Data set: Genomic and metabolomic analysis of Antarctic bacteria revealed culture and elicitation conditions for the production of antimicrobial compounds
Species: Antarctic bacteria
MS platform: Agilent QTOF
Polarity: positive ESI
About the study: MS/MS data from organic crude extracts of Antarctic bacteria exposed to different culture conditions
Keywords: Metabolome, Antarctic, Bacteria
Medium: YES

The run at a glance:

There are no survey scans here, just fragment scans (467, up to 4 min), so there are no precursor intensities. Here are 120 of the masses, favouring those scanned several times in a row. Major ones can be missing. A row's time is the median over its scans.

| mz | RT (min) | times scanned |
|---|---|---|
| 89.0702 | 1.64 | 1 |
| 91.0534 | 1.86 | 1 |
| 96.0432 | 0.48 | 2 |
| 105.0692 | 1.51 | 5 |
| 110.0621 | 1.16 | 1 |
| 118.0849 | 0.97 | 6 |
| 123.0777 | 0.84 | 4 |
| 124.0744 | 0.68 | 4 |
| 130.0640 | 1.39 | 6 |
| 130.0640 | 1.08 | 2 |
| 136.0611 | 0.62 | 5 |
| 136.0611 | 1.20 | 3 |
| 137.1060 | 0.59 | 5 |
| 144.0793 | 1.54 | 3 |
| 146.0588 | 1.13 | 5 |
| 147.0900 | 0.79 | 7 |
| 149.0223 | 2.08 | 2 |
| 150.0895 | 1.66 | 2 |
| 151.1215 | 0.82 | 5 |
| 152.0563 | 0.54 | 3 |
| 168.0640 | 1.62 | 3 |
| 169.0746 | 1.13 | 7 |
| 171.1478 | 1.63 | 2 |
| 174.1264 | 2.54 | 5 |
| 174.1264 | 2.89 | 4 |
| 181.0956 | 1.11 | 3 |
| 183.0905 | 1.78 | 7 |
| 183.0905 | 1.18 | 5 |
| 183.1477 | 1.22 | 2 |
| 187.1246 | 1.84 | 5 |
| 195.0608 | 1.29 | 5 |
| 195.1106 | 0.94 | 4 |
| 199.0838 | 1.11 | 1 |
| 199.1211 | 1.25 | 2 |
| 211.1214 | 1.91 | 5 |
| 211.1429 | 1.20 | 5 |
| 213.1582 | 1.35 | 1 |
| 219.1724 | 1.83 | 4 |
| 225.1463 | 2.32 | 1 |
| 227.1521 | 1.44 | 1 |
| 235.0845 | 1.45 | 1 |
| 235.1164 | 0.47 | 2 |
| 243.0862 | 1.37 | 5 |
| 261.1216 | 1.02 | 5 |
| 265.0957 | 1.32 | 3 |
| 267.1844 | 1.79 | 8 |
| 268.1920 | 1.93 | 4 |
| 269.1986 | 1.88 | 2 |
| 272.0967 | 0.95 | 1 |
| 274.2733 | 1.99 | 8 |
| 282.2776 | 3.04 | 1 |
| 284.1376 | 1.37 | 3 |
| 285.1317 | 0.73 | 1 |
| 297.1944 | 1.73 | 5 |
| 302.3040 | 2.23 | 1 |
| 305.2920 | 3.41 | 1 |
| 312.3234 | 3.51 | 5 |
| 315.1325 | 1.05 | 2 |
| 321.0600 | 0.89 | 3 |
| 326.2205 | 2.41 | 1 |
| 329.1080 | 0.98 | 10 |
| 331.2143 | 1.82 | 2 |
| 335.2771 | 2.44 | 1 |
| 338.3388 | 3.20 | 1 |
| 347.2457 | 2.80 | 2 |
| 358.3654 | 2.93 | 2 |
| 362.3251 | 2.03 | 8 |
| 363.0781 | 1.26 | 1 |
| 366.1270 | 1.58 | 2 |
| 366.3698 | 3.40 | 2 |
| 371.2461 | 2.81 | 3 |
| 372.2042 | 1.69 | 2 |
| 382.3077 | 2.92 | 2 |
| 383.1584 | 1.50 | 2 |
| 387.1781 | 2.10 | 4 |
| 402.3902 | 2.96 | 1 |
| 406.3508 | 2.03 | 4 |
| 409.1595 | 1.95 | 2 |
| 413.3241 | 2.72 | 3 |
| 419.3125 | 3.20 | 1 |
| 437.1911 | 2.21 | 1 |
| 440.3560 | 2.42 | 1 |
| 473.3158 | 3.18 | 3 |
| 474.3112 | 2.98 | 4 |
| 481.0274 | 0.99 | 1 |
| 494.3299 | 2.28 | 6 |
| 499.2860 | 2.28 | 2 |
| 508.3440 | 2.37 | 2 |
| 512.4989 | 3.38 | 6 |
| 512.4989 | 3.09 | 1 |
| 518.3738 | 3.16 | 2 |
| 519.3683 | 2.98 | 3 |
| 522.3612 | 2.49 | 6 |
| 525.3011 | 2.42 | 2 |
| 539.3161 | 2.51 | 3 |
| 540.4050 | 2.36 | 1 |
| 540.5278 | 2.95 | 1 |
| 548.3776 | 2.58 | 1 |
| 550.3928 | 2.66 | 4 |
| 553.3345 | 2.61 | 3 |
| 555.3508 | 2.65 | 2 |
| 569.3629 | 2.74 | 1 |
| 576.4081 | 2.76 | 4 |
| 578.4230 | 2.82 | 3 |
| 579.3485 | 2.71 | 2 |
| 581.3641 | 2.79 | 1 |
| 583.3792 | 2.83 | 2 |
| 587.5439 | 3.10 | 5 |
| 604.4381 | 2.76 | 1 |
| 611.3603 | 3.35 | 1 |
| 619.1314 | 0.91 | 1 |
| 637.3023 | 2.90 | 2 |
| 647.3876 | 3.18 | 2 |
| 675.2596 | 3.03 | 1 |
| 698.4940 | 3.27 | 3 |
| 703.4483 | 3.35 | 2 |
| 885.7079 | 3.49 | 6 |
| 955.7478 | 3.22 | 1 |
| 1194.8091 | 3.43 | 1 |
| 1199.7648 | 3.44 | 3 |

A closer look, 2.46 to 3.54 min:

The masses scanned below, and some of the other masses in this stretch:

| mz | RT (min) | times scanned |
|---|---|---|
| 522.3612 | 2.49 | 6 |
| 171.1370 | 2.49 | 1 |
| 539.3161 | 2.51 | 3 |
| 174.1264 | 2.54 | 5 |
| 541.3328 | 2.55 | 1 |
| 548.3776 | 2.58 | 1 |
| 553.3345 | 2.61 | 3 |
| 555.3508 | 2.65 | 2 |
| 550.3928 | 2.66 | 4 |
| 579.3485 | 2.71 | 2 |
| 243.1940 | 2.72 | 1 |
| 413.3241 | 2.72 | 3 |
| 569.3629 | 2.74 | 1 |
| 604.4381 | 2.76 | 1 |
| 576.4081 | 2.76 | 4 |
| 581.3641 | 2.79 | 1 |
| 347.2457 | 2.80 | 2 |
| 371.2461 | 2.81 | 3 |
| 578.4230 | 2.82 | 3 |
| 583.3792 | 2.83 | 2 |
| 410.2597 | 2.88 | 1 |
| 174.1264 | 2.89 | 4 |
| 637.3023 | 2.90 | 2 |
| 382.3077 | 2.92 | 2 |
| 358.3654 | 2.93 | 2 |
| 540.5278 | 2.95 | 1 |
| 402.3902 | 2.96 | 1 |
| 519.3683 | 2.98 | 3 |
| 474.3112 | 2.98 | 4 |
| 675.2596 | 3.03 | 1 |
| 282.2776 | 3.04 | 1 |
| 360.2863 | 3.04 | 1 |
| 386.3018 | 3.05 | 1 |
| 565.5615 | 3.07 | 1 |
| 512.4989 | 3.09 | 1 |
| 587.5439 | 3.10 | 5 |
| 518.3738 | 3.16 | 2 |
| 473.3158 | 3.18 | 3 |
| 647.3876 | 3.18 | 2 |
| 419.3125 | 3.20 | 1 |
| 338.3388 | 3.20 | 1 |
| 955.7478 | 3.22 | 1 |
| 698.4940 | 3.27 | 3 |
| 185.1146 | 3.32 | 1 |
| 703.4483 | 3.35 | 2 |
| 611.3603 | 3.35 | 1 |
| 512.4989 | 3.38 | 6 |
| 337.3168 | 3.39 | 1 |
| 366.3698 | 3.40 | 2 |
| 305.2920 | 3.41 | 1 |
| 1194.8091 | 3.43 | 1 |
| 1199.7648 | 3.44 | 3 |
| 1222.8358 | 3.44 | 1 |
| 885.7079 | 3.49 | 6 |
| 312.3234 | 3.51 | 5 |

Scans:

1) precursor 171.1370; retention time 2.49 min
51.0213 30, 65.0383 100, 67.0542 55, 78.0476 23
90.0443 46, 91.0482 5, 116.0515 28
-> Ion C10H19O2+, likely [M+H]+ of C10H18O2; structure open. Confidence 0.86.
Peak assignments:
- 51.0213 C4H3+
- 65.0383 C5H5+
- 67.0542 C5H7+

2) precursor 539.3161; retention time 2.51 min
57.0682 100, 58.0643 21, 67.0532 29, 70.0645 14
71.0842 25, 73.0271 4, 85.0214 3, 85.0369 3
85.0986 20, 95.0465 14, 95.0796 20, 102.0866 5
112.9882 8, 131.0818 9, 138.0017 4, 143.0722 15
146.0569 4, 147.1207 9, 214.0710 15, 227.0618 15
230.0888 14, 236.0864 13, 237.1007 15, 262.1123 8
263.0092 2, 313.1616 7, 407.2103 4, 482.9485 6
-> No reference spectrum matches. No confident formula. By mass alone: 71.0842 C5H11+, 70.0645 C4H8N+, 58.0643 C3H8N+, 57.0682 C4H9+.

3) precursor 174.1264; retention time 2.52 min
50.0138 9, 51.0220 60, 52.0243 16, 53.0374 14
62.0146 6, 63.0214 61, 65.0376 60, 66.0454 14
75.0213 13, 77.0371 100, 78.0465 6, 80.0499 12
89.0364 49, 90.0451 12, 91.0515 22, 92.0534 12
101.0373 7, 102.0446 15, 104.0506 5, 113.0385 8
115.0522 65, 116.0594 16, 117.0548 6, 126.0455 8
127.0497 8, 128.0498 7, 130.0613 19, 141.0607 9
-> [M+H]+ of C12H15N; best candidate, uncertain: 2,2,4-Trimethyl-1,2-dihydroquinoline, CC1=CC(C)(C)Nc2ccccc21. Confidence 0.55.
Ranked candidates for C12H15N [M+H]+:
- 2,2,4-Trimethyl-1,2-dihydroquinoline, CC1=CC(C)(C)Nc2ccccc21, p=0.55
- something else, p=0.45
Peak assignments:
- 51.0220 C4H3+
- 53.0374 C4H5+
- 63.0214 C5H3+
- 65.0376 C5H5+
- 77.0371 C6H5+ loss of C6H11N
- 80.0499 C5H6N+ loss of C7H10
- 101.0373 C8H5+ loss of C4H11N
- 104.0506 C7H6N+ loss of C5H10
- 115.0522 C9H7+ loss of C3H9N

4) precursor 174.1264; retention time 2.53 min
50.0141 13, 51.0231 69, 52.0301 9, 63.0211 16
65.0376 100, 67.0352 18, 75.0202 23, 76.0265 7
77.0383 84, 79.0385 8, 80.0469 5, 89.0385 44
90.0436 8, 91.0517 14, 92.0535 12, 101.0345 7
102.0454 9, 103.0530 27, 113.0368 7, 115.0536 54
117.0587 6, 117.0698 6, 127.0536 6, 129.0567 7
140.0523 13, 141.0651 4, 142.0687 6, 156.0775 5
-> Ion formula C12H16N+; adduct and structure open. Confidence 1.00.
Peak assignments:
- 51.0231 C4H3+
- 63.0211 C5H3+
- 65.0376 C5H5+
- 77.0383 C6H5+ loss of C6H11N
- 89.0385 C7H5+ loss of C5H11N
- 103.0530 C8H7+ loss of C4H9N
- 115.0536 C9H7+ loss of C3H9N
- 117.0698 C9H9+ loss of C3H7N

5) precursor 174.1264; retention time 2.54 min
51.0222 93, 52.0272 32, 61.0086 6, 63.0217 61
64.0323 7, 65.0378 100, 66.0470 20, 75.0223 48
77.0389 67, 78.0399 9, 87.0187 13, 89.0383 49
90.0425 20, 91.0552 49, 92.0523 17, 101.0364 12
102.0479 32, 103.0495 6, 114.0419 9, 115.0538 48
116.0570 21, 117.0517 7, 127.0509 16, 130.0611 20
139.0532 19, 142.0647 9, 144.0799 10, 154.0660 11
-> Ion formula C12H16N+; adduct and structure open. Confidence 1.00.
Peak assignments:
- 51.0222 C4H3+
- 63.0217 C5H3+
- 65.0378 C5H5+
- 77.0389 C6H5+ loss of C6H11N
- 89.0383 C7H5+ loss of C5H11N
- 91.0552 C7H7+ loss of C5H9N
- 115.0538 C9H7+ loss of C3H9N
- 144.0799 C10H10N+ loss of C2H6

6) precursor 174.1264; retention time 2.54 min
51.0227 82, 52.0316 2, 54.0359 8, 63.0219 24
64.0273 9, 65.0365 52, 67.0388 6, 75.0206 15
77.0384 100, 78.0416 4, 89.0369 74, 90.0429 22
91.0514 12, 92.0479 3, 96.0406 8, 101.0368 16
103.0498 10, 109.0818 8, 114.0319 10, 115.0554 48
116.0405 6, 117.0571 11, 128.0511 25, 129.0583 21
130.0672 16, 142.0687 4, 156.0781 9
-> Ion formula C12H16N+; adduct and structure open. Confidence 1.00.
Peak assignments:
- 51.0227 C4H3+
- 63.0219 C5H3+
- 77.0384 C6H5+ loss of C6H11N
- 89.0369 C7H5+ loss of C5H11N
- 101.0368 C8H5+ loss of C4H11N
- 115.0554 C9H7+ loss of C3H9N

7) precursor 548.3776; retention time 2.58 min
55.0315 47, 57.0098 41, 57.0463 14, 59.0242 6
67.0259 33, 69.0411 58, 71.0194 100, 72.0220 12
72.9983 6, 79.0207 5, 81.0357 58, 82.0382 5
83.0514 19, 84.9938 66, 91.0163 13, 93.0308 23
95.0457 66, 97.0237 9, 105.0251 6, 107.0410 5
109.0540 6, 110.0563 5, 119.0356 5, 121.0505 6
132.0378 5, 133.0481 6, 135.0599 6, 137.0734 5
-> Ion formula probably C28H54NO9+. This scan alone may not settle the call. Some main peaks are unassigned, so the spectrum may be mixed.

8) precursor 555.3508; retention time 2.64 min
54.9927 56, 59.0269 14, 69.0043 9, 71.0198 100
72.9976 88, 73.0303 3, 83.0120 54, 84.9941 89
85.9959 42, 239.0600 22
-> Ion formula C28H52NaO9+; adduct and structure open. Another ion of the same compound would help confirm this. Some main peaks are unassigned, so the spectrum may be mixed.

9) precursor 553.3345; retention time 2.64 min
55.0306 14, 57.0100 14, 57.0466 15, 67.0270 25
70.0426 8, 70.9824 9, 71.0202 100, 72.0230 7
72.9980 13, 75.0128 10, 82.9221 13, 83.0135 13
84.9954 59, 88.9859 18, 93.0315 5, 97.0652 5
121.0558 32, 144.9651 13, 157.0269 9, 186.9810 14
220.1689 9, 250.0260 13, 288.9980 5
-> Ion formula probably C28H50NaO9+. Another ion of the same compound would help confirm this. Some main peaks are unassigned, so the spectrum may be mixed.

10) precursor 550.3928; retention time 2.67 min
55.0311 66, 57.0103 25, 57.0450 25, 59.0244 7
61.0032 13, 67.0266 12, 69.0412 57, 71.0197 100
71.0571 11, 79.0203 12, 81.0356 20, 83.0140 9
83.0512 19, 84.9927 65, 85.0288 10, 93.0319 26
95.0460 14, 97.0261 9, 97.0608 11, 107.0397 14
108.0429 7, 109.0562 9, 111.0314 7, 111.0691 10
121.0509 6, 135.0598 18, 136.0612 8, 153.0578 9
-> Ion formula C28H56NO9+; adduct and structure open. This scan alone may not settle the call. Some main peaks are unassigned, so the spectrum may be mixed.

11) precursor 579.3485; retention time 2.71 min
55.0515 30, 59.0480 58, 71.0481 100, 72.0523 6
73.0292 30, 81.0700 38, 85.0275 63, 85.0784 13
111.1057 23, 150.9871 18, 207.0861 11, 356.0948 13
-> Ion formula probably C32H51O9+. This scan alone may not settle the call. Confidence 0.74.
Peak assignments:
- 59.0480 C3H7O+
- 71.0481 C4H7O+
- 73.0292 C3H5O2+
- 81.0700 C6H9+
- 85.0275 C4H5O2+
- 207.0861 C8H15O6+

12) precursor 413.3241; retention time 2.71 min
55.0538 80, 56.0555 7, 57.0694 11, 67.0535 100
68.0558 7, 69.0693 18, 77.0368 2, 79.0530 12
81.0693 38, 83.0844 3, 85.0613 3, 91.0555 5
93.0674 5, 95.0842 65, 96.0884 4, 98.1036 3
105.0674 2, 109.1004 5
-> Ion C24H45O5+, likely [M+H]+ of C24H44O5; structure open. Confidence 0.80.
Peak assignments:
- 55.0538 C4H7+
- 57.0694 C4H9+
- 67.0535 C5H7+
- 69.0693 C5H9+
- 79.0530 C6H7+
- 81.0693 C6H9+
- 91.0555 C7H7+
- 95.0842 C7H11+
- 109.1004 C8H13+

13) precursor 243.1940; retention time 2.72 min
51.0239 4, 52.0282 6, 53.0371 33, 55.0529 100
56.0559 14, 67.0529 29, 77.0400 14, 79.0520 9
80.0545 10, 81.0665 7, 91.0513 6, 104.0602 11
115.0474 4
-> Ion formula probably C14H27O3+. Confidence 0.70.
Peak assignments:
- 53.0371 C4H5+
- 55.0529 C4H7+
- 67.0529 C5H7+

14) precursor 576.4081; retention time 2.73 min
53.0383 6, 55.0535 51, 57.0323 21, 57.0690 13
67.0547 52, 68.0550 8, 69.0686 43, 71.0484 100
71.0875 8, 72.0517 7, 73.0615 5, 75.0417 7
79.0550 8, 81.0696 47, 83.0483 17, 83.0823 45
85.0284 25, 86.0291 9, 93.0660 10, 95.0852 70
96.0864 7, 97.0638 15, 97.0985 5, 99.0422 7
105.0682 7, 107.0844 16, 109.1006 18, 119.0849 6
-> Ion C30H58NO9+, likely [M+NH4]+ of C30H54O9; structure open. Confidence 0.86.
Peak assignments:
- 53.0383 C4H5+
- 55.0535 C4H7+
- 57.0323 C3H5O+
- 57.0690 C4H9+
- 67.0547 C5H7+
- 69.0686 C5H9+
- 71.0484 C4H7O+
- 79.0550 C6H7+
- 81.0696 C6H9+
- 83.0483 C5H7O+
- 85.0284 C4H5O2+
- 95.0852 C7H11+
- 97.0638 C6H9O+
- 99.0422 C5H7O2+
- 105.0682 C8H9+
- 107.0844 C8H11+
- 109.1006 C8H13+
- 119.0849 C9H11+

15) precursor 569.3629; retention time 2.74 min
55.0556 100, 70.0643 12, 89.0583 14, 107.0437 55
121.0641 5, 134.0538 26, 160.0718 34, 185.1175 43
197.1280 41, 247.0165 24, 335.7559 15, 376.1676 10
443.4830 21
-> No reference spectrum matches. No confident formula. By mass alone: 89.0583 C4H9O2+, 70.0643 C4H8N+, 55.0556 C4H7+.

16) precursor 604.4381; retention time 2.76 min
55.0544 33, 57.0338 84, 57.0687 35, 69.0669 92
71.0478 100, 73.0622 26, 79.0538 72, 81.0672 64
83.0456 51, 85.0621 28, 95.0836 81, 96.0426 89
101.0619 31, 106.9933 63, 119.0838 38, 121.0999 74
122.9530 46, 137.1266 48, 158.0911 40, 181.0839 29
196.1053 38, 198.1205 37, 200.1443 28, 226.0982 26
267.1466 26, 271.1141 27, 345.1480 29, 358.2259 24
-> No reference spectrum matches. No confident formula. By mass alone: 57.0687 C4H9+, 57.0338 C3H5O+, 55.0544 C4H7+.

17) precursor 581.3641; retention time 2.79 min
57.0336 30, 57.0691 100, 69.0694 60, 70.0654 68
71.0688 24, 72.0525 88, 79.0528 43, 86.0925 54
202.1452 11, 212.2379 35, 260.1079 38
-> Comes out with scan 14, and together they fit one molecule, C30H54O9, as [M+NH4]+ there and [M+Na]+ here. Without that clue: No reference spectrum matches. No confident formula. By mass alone: 70.0654 C4H8N+, 69.0694 C5H9+, 57.0691 C4H9+, 57.0336 C3H5O+.

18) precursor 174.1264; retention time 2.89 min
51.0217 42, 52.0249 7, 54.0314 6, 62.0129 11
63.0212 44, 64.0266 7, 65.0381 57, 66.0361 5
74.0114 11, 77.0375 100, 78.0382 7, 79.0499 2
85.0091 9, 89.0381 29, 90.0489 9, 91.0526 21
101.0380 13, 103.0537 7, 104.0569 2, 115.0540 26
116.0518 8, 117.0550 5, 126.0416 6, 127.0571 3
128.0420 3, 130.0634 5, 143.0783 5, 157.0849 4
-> Ion formula C12H16N+; adduct and structure open. Confidence 1.00.
Peak assignments:
- 51.0217 C4H3+
- 63.0212 C5H3+
- 65.0381 C5H5+
- 77.0375 C6H5+ loss of C6H11N
- 89.0381 C7H5+ loss of C5H11N
- 91.0526 C7H7+ loss of C5H9N
- 101.0380 C8H5+ loss of C4H11N
- 103.0537 C8H7+ loss of C4H9N
- 115.0540 C9H7+ loss of C3H9N
- 130.0634 C9H8N+ loss of C3H8

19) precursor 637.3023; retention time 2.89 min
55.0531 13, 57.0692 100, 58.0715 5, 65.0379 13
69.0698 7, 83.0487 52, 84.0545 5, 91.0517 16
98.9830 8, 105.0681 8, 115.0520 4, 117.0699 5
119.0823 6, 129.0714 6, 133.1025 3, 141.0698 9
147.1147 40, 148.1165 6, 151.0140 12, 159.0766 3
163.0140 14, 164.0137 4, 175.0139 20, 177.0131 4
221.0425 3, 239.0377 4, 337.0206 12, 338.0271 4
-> Ion C23H46N6NaO13+; neutral C23H46N6O13, RDBE 4; structure open.
Peak assignments:
- 55.0531 C4H7+
- 57.0692 C4H9+
- 65.0379 C5H5+
- 69.0698 C5H9+
- 83.0487 C5H7O+
- 117.0699 C9H9+
- 141.0698 C11H9+

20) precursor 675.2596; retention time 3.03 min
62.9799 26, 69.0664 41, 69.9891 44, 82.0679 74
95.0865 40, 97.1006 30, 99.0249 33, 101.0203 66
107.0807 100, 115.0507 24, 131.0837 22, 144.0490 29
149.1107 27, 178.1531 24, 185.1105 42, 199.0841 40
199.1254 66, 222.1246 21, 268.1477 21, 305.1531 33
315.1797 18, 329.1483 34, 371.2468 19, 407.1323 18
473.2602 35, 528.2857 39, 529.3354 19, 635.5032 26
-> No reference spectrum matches. No confident formula. By mass alone: 97.1006 C7H13+, 95.0865 C7H11+.

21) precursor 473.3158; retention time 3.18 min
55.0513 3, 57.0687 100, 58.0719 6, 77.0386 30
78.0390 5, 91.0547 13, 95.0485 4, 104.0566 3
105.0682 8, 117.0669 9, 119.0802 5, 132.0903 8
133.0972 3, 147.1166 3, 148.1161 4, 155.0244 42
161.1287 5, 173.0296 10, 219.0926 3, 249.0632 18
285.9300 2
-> Ion formula C29H46O3P+; adduct and structure open. Confidence 0.98. Class: Benzene and substituted derivatives.
Peak assignments:
- 57.0687 C4H9+
- 77.0386 C6H5+
- 91.0547 C7H7+
- 105.0682 C8H9+

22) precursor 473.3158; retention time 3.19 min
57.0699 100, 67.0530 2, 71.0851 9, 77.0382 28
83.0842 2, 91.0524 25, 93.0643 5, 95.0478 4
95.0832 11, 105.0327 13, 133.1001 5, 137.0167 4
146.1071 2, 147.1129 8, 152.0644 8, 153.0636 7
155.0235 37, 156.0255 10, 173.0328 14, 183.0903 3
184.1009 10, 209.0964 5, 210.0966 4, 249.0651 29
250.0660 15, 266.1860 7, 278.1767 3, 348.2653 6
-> Ion C29H46O3P+, likely [M+H]+ of C29H45O3P; structure open. Confidence 0.93. Class: Benzene and substituted derivatives.
Peak assignments:
- 57.0699 C4H9+
- 71.0851 C5H11+
- 77.0382 C6H5+
- 91.0524 C7H7+
- 133.1001 C10H13+
- 249.0651 C13H14O3P+

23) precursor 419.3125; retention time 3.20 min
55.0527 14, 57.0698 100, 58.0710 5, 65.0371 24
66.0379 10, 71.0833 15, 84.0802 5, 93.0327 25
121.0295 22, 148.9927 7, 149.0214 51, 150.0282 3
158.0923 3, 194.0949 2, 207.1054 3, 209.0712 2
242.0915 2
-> Putatively Diisononyl phthalate (C26H42O4, [M+H]+): CC(C)CCCCCCOC(=O)c1ccccc1C(=O)OCCCCCCC(C)C Stereochemistry is not determined. (Benzenoids > Benzene and substituted derivatives).
Peak assignments:
- 57.0698 C4H9+
- 65.0371 C5H5+
- 93.0327 C6H5O+
- 121.0295 C7H5O2+
- 149.0214 C8H5O3+

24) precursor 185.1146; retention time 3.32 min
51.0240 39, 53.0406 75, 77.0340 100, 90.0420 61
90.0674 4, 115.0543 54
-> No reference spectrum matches. No confident formula.

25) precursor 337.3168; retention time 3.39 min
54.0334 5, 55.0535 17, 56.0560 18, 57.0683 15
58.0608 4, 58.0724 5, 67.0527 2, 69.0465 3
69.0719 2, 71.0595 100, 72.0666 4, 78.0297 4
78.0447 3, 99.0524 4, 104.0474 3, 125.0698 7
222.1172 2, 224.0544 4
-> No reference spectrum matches. Candidate ion formulas, none certain: C21H41N2O+, score 0.11. By mass alone: 71.0595 C3H7N2+, 57.0683 C4H9+, 55.0535 C4H7+.

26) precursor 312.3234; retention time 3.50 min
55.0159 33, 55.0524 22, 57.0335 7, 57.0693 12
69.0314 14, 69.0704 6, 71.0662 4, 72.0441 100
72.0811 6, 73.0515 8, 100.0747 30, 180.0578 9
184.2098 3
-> Ion C20H42NO+, likely [M+H]+ of C20H41NO; structure open. Confidence 0.96. Class: Fatty Acyls.
Ranked candidates for C20H41NO [M+H]+:
- N,N-dimethyloctadecanamide, CCCCCCCCCCCCCCCCCC(=O)N(C)C, p=0.43
- something else, p=0.57
Peak assignments:
- 55.0524 C4H7+
- 57.0335 C3H5O+
- 57.0693 C4H9+
- 69.0704 C5H9+
- 72.0441 C3H6NO+
- 72.0811 C4H10N+
- 100.0747 C5H10NO+

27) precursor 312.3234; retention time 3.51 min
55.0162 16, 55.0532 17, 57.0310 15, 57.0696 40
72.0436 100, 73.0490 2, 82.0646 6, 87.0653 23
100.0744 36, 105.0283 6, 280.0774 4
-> Ion C20H42NO+, likely [M+H]+ of C20H41NO; structure open. Confidence 0.98. Class: Fatty Acyls.
Ranked candidates for C20H41NO [M+H]+:
- N,N-dimethyloctadecanamide, CCCCCCCCCCCCCCCCCC(=O)N(C)C, p=0.43
- something else, p=0.57
Peak assignments:
- 55.0162 C3H3O+
- 55.0532 C4H7+
- 57.0696 C4H9+
- 72.0436 C3H6NO+
- 82.0646 C5H8N+
- 100.0744 C5H10NO+

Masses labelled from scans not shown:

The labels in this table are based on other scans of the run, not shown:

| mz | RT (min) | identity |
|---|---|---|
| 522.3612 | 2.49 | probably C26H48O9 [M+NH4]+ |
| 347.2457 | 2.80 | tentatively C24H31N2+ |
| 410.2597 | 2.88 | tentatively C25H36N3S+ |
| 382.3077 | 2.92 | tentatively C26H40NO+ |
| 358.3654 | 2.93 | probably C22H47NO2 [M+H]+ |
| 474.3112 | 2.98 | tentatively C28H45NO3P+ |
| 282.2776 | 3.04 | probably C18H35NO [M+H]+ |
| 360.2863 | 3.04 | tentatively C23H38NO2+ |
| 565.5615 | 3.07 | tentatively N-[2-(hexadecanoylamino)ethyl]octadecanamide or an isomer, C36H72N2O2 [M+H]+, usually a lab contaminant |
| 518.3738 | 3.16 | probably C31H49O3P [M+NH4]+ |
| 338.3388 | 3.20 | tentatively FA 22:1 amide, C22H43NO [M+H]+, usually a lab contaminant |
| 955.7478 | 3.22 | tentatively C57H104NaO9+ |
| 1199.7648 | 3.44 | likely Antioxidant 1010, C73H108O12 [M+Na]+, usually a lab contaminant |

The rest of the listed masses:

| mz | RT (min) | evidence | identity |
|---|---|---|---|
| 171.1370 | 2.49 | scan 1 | probably C10H18O2 [M+H]+ |
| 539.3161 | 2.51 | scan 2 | unknown |
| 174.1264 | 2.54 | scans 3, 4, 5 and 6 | tentatively 2,2,4-Trimethyl-1,2-dihydroquinoline, C12H15N [M+H]+, usually a lab contaminant |
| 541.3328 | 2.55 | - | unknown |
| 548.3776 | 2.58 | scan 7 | tentatively C28H54NO9+ (the spectrum may be mixed) |
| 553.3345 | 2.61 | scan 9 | tentatively C28H50NaO9+ (the spectrum may be mixed) |
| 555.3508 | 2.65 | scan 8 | probably C28H52NaO9+ (the spectrum may be mixed) |
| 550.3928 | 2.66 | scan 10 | probably C28H56NO9+ (the spectrum may be mixed) |
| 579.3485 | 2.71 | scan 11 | tentatively C32H51O9+ |
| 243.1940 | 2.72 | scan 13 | tentatively C14H27O3+ |
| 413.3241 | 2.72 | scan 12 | probably C24H44O5 [M+H]+ |
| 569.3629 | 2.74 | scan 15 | unknown |
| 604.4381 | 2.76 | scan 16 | unknown |
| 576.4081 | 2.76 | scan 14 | probably C30H54O9 [M+NH4]+ |
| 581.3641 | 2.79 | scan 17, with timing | probably [M+Na]+ of the molecule that gives 576.4081 (C30H54O9) |
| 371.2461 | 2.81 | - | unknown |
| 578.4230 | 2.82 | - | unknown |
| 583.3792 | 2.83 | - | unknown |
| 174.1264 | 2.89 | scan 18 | C12H16N+ |
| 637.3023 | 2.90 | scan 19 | C23H46N6NaO13+ |
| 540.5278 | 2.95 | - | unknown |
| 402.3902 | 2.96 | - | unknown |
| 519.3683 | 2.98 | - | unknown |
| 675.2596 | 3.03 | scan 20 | unknown |
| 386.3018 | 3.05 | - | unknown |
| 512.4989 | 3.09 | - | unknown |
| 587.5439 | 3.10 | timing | probably [M+Na]+ of the molecule that gives 565.5615 (tentatively N-[2-(hexadecanoylamino)ethyl]octadecanamide or an isomer), usually a lab contaminant |
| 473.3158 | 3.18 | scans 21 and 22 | probably C29H45O3P [M+H]+ |
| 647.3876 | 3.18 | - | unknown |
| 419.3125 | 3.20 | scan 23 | putatively Diisononyl phthalate or an isomer, C26H42O4 [M+H]+, usually a lab contaminant |
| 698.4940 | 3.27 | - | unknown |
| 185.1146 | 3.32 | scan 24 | unknown |
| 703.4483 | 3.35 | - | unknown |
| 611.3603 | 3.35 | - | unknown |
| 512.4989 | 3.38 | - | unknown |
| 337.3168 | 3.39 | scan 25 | unknown |
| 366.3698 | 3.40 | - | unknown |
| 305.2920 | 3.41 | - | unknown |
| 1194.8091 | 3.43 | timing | probably [M+NH4]+ of the molecule that gives 1199.7648 (likely Antioxidant 1010), usually a lab contaminant |
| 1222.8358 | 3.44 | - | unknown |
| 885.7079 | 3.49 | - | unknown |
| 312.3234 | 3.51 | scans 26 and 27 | probably C20H41NO [M+H]+ |

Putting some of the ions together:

- At 2.76 min, 2 masses probably come from one molecule, C30H54O9: 576.4081 [M+NH4]+ and 581.3641 [M+Na]+.
- At 3.07 min, 2 masses probably come from one molecule, tentatively N-[2-(hexadecanoylamino)ethyl]octadecanamide or an isomer (C36H72N2O2), usually a lab contaminant: 565.5615 [M+H]+ and 587.5439 [M+Na]+.
- At 3.44 min, 2 masses probably come from one molecule, likely Antioxidant 1010 (C73H108O12), usually a lab contaminant: 1199.7648 [M+Na]+ and 1194.8091 [M+NH4]+.